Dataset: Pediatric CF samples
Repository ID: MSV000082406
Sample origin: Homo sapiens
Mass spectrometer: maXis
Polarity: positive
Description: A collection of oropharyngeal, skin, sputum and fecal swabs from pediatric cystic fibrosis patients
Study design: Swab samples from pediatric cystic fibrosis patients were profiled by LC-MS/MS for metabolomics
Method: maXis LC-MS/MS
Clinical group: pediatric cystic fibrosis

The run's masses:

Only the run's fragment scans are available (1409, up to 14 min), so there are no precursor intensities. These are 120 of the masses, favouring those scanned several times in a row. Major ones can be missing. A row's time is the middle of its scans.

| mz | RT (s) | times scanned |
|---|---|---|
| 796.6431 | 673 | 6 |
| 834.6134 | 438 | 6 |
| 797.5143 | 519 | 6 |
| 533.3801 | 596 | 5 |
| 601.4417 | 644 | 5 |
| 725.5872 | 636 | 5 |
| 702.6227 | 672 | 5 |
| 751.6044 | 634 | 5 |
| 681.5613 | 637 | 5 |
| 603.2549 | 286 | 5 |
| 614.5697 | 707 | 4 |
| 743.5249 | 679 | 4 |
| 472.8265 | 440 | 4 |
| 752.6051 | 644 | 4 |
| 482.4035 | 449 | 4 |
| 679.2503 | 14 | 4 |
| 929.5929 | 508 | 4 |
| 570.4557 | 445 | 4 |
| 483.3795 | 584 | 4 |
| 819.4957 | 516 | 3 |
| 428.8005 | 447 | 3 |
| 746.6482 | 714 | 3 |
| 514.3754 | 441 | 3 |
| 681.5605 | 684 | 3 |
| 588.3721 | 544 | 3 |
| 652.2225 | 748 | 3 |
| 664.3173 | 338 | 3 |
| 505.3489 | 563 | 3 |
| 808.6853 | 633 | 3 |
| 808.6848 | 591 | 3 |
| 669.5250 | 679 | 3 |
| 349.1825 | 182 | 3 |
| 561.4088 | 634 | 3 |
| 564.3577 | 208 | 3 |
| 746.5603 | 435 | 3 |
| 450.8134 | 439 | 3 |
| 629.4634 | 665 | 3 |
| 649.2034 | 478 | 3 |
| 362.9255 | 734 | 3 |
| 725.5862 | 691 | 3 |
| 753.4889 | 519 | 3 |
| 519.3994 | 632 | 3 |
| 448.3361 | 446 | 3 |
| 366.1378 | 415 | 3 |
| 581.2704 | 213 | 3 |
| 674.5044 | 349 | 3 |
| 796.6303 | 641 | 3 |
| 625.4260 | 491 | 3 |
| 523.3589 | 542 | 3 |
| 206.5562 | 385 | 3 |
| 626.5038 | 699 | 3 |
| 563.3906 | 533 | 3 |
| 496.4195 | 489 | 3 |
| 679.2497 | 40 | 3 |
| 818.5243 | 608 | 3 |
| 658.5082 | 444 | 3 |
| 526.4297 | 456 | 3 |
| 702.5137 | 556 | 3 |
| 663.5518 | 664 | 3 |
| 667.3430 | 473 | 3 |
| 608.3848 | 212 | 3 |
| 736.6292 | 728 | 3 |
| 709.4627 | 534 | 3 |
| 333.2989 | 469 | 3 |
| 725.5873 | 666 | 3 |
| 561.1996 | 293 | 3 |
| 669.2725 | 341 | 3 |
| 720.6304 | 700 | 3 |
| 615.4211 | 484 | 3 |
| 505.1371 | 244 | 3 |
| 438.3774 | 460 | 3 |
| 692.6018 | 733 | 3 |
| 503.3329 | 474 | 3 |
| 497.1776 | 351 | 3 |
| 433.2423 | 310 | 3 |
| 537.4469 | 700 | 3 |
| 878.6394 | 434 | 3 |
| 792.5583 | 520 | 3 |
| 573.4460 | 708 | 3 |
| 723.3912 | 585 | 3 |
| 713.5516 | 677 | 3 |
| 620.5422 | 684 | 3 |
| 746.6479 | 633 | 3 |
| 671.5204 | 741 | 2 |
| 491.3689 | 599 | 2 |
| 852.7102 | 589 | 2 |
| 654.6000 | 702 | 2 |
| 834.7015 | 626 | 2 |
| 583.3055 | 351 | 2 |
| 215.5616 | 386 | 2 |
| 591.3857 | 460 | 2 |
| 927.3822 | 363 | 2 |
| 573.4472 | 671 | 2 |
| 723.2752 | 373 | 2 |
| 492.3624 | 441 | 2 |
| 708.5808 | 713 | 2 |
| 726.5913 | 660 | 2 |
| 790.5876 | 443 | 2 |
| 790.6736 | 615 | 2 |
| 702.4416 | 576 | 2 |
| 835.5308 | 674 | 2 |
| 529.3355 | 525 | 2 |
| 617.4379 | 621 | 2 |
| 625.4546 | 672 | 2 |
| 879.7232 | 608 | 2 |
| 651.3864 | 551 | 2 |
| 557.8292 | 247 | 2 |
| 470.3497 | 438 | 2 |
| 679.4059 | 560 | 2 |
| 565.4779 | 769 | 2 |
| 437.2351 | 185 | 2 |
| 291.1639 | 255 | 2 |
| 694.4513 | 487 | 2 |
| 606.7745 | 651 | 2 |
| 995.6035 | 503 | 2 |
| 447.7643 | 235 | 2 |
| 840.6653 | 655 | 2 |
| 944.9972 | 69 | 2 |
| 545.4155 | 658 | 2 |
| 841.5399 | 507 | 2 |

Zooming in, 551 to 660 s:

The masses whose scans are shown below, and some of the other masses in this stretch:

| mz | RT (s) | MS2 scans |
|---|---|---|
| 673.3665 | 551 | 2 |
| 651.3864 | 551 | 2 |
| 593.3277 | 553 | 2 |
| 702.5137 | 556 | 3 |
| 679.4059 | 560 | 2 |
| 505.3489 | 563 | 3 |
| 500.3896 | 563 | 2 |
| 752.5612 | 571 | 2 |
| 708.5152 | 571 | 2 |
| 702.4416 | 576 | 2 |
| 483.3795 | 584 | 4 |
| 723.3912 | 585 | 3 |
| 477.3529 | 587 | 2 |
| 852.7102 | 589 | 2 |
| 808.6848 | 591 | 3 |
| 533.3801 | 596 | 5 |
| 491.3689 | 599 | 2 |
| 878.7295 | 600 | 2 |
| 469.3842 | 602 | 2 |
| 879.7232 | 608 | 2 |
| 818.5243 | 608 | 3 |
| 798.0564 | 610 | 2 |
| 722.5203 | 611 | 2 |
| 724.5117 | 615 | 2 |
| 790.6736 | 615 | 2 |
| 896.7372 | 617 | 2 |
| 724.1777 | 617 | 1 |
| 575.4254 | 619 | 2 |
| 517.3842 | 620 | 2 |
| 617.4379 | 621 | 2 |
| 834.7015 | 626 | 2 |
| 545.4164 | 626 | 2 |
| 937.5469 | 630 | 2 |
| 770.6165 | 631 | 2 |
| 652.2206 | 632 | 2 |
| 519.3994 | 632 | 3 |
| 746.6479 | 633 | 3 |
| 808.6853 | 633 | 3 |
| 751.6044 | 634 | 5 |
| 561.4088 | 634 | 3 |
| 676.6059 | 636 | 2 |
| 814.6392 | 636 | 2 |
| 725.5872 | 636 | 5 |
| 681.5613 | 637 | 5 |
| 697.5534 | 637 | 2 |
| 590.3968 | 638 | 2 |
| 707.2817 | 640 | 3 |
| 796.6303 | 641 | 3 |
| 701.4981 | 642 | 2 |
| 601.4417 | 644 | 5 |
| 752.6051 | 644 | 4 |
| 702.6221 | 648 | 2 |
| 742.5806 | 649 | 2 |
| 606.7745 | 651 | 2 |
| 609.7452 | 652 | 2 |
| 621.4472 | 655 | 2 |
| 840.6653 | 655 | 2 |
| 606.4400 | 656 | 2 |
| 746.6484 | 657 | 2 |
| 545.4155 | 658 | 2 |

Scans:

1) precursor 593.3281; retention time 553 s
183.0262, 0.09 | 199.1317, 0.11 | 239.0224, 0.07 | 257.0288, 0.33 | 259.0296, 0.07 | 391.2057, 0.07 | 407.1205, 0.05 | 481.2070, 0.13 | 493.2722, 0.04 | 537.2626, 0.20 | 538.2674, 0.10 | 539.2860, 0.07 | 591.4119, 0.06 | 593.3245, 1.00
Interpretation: Unknown.

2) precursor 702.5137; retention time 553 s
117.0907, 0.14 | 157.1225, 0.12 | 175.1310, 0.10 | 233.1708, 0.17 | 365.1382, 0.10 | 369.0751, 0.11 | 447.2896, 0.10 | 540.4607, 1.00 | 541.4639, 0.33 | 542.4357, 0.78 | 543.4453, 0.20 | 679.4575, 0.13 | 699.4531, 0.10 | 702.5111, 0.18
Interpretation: Mass differences fit C6H10O5 to 540.4607. By mass alone: 157.1225 C9H17O2+, 117.0907 C6H13O2+.

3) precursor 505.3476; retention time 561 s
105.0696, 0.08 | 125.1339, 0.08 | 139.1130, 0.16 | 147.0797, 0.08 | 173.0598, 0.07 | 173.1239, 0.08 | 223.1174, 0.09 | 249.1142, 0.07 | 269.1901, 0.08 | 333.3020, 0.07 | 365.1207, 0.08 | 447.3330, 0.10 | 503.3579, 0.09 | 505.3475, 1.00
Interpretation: Ion formula probably C28H50NaO6+. A better scan would help confirm this.

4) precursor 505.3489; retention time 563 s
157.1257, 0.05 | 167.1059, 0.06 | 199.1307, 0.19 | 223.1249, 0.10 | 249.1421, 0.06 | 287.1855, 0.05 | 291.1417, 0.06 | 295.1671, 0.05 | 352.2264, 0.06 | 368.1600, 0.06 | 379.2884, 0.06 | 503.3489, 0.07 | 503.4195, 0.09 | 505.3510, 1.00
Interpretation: Ion formula probably C30H49O6+. A better scan would help confirm this.

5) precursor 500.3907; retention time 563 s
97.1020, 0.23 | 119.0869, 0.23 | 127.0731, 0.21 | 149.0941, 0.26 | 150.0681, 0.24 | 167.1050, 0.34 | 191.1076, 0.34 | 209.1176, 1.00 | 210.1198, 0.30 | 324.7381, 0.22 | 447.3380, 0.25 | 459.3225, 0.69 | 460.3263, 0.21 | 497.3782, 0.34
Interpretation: Ion formula probably C28H54NO6+. A better scan would help confirm this.

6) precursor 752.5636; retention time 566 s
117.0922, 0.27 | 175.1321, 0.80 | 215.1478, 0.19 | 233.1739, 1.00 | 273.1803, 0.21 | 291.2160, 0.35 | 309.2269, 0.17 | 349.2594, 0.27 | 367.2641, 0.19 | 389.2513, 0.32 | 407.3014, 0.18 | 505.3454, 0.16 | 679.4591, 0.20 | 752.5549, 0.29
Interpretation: Unassigned.

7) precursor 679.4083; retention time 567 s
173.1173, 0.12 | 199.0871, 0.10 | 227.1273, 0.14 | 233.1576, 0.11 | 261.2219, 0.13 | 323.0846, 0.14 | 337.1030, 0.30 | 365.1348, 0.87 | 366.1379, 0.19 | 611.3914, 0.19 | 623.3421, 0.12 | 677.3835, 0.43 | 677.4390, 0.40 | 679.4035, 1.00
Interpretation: By mass alone: 173.1173 C9H17O3+.

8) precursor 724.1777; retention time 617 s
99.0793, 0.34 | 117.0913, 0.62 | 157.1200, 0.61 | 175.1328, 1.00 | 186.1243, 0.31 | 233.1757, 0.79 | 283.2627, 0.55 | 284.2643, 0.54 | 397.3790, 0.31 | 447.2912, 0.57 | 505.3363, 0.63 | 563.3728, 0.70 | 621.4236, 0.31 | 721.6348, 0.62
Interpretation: By mass alone: 117.0913 C6H13O2+.

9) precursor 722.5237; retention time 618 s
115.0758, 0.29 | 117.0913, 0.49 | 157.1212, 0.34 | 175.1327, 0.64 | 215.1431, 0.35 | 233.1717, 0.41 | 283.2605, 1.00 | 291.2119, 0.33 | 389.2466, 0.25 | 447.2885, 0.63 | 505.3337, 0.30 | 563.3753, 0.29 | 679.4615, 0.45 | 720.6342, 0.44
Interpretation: By mass alone: 117.0913 C6H13O2+, 115.0758 C6H11O2+.

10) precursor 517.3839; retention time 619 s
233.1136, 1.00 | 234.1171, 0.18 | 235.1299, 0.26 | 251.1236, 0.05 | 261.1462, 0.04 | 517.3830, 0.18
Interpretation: C30H54NaO5+; most likely C30H54O5 as [M+Na]+. No structure assigned.
Annotated peaks:
233.1136 C12H18NaO3+
235.1299 C12H20NaO3+
251.1236 C12H20NaO4+
517.3830 C30H54NaO5+ (precursor)

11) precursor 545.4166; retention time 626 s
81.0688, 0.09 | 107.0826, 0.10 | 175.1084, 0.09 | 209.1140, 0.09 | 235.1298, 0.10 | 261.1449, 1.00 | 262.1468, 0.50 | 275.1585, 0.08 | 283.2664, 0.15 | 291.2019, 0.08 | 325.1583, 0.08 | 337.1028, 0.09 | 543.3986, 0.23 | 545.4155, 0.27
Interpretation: C32H58NaO5+; most likely C32H58O5 as [M+Na]+. No structure assigned. A better scan would help confirm this.
Annotated peaks:
81.0688 C6H9+
175.1084 C10H16NaO+
209.1140 C10H18NaO3+
235.1298 C12H20NaO3+
261.1449 C14H22NaO3+
545.4155 C32H58NaO5+ (precursor)

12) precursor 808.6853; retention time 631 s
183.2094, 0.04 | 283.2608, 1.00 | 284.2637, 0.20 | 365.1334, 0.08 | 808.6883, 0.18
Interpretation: Ion formula probably C45H94NO10+. A better scan would help confirm this.

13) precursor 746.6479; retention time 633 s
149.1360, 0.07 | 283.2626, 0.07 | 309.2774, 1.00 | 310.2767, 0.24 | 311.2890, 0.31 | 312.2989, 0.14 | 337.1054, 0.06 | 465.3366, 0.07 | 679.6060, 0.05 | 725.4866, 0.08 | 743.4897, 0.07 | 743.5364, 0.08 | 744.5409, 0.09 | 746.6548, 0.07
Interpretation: Ion formula probably C43H88NO8+. This ion alone may not settle the call.
Annotated peaks:
283.2626 C18H35O2+
309.2774 C20H37O2+
746.6548 C43H88NO8+ (precursor)

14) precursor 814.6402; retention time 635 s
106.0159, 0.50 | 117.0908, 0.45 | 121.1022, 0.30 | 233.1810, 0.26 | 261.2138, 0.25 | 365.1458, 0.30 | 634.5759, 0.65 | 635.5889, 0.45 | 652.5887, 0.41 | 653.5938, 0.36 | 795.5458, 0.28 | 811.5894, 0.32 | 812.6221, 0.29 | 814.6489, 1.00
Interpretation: Ion formula probably C46H88NO10+. A better scan would help confirm this.

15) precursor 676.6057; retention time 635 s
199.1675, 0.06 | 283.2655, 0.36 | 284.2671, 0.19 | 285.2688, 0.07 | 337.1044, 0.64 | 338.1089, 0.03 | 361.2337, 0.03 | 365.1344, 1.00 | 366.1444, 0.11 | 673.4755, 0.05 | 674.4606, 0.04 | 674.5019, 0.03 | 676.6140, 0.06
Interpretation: Ion formula probably C39H82NO7+.

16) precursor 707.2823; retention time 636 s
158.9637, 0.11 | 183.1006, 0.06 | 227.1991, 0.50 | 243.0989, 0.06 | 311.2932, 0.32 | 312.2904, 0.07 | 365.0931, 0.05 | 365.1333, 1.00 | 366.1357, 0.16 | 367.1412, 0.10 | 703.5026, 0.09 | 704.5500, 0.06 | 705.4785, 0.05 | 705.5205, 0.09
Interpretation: Ion formula probably C40H44NaO10+. A better scan would help confirm this.
Annotated peaks:
183.1006 C10H15O3+
227.1991 C14H27O2+
243.0989 C13H16NaO3+

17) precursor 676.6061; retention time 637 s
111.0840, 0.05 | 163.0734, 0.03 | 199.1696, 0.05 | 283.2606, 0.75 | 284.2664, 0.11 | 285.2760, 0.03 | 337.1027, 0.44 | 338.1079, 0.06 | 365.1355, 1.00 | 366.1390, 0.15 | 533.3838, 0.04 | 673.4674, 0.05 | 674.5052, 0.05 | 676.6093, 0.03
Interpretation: Ion formula probably C39H82NO7+.

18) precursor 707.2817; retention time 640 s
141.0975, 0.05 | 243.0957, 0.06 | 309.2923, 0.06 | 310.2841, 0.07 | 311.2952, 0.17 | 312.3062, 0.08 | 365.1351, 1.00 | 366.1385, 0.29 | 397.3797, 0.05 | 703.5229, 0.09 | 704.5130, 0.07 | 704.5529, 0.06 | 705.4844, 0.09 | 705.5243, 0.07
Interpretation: Ion formula probably C40H44NaO10+.
Annotated peaks:
365.1351 C20H22NaO5+

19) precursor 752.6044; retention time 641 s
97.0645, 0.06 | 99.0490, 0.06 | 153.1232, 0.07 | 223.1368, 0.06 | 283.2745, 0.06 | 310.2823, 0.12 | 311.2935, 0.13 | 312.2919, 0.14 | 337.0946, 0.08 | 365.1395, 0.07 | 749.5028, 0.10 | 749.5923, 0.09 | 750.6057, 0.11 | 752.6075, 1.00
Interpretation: By mass alone: 97.0645 C6H9O+.

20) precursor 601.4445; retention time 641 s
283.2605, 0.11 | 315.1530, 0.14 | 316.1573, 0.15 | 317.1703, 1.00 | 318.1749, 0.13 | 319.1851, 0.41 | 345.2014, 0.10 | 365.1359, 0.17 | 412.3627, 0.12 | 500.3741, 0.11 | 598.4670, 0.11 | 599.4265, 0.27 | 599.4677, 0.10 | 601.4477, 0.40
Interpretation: Ion formula probably C37H61O6+. A better scan would help confirm this. Some main peaks are unassigned, so the spectrum may be mixed.

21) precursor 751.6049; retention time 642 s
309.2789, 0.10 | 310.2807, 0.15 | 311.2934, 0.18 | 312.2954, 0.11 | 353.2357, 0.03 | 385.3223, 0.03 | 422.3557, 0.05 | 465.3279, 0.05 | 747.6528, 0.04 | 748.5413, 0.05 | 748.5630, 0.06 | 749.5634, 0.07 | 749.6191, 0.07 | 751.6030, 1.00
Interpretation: Ion formula probably C45H83O8+.

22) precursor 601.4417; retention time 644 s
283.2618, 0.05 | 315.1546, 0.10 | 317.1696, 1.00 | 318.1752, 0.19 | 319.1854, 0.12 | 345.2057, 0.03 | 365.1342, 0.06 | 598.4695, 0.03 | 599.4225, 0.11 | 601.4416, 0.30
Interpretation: Ion formula probably C37H61O6+. A better scan would help confirm this. Some main peaks are unassigned, so the spectrum may be mixed.

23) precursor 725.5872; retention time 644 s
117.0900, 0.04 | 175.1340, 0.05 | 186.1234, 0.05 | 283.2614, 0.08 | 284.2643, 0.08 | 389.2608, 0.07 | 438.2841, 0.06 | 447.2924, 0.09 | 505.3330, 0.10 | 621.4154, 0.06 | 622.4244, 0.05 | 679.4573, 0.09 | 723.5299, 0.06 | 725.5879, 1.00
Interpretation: Ion formula probably C41H82NaO8+. This ion alone may not settle the call.

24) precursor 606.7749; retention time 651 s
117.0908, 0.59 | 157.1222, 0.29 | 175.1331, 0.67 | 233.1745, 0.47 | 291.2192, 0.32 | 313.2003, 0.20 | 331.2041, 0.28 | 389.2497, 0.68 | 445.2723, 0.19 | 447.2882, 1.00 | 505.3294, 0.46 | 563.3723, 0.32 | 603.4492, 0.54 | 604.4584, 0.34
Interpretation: By mass alone: 157.1222 C9H17O2+, 117.0908 C6H13O2+.

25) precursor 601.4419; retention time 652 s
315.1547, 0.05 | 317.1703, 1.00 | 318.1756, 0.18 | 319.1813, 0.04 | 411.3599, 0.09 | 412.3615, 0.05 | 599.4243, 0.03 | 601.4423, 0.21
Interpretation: Ion formula probably C37H61O6+. A better scan would help confirm this. Some main peaks are unassigned, so the spectrum may be mixed.

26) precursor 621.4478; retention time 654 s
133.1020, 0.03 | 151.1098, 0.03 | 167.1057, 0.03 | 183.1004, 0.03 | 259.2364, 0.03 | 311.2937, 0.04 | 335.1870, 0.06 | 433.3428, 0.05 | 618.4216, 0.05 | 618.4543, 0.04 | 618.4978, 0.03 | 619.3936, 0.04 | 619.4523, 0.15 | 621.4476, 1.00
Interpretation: Ion formula probably C38H62NaO5+. This ion alone may not settle the call.

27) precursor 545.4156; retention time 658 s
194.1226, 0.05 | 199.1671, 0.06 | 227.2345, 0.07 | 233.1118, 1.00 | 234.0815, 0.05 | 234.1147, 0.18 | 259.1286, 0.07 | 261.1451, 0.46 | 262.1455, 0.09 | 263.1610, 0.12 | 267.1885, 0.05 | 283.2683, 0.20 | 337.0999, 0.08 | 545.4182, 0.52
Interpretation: Ion formula probably C32H58NaO5+. A better scan would help confirm this. Some main peaks are unassigned, so the spectrum may be mixed.

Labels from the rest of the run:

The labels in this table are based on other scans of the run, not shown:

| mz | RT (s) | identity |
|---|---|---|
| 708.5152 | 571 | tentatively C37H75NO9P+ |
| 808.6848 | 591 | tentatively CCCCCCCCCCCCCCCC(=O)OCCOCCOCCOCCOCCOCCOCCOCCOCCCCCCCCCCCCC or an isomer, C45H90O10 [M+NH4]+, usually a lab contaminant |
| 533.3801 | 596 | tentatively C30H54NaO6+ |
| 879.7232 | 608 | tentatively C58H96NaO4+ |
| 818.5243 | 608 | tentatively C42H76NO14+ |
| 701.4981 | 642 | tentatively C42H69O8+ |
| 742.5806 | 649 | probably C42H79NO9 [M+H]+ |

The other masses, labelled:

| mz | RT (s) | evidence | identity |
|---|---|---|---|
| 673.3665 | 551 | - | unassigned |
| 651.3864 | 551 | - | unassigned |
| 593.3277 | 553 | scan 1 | unassigned |
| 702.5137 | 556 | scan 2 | unassigned |
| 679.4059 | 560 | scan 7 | unassigned |
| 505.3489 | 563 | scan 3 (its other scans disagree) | tentatively C28H50NaO6+ |
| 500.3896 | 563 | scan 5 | tentatively C28H54NO6+ |
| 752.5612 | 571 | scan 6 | unassigned |
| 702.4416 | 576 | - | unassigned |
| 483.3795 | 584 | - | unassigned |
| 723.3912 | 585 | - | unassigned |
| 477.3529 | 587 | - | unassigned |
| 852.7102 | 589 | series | likely an ethoxylated polymer, one of a series with steps of C2H4O |
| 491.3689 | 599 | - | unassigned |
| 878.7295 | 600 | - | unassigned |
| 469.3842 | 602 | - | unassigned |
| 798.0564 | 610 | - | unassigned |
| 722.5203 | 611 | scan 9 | unassigned |
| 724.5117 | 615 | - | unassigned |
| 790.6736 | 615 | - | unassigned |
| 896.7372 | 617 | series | likely an ethoxylated polymer, one of a series with steps of C2H4O |
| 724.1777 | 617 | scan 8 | unassigned |
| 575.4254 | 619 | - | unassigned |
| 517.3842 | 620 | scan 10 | probably C30H54O5 [M+Na]+ |
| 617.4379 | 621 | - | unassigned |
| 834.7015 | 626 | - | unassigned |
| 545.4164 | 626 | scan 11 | probably C32H58O5 [M+Na]+ |
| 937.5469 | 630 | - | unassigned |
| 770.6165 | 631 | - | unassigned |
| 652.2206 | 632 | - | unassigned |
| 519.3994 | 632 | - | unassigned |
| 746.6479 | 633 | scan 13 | tentatively C43H88NO8+ |
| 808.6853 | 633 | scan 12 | tentatively C45H94NO10+, in a PEG-type series, so probably a contaminant |
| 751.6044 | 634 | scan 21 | tentatively C45H83O8+ |
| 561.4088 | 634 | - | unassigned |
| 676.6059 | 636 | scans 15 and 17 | tentatively C39H82NO7+, in a PEG-type series, so probably a contaminant |
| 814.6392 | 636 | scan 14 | tentatively C46H88NO10+ |
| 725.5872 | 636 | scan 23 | tentatively C41H82NaO8+ |
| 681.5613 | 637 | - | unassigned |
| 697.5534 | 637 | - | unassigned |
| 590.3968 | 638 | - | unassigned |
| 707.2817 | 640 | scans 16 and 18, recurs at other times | tentatively C40H44NaO10+ (perhaps background, or a peak's tail) |
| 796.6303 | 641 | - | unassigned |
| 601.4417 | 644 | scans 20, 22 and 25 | tentatively C37H61O6+ (the spectrum may be mixed) |
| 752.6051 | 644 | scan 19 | unassigned |
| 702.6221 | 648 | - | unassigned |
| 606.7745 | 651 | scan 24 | unassigned |
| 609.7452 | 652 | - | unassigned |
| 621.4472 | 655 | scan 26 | tentatively C38H62NaO5+ |
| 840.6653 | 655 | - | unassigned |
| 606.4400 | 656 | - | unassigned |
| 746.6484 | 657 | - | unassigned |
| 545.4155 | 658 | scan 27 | tentatively C32H58NaO5+ (the spectrum may be mixed) |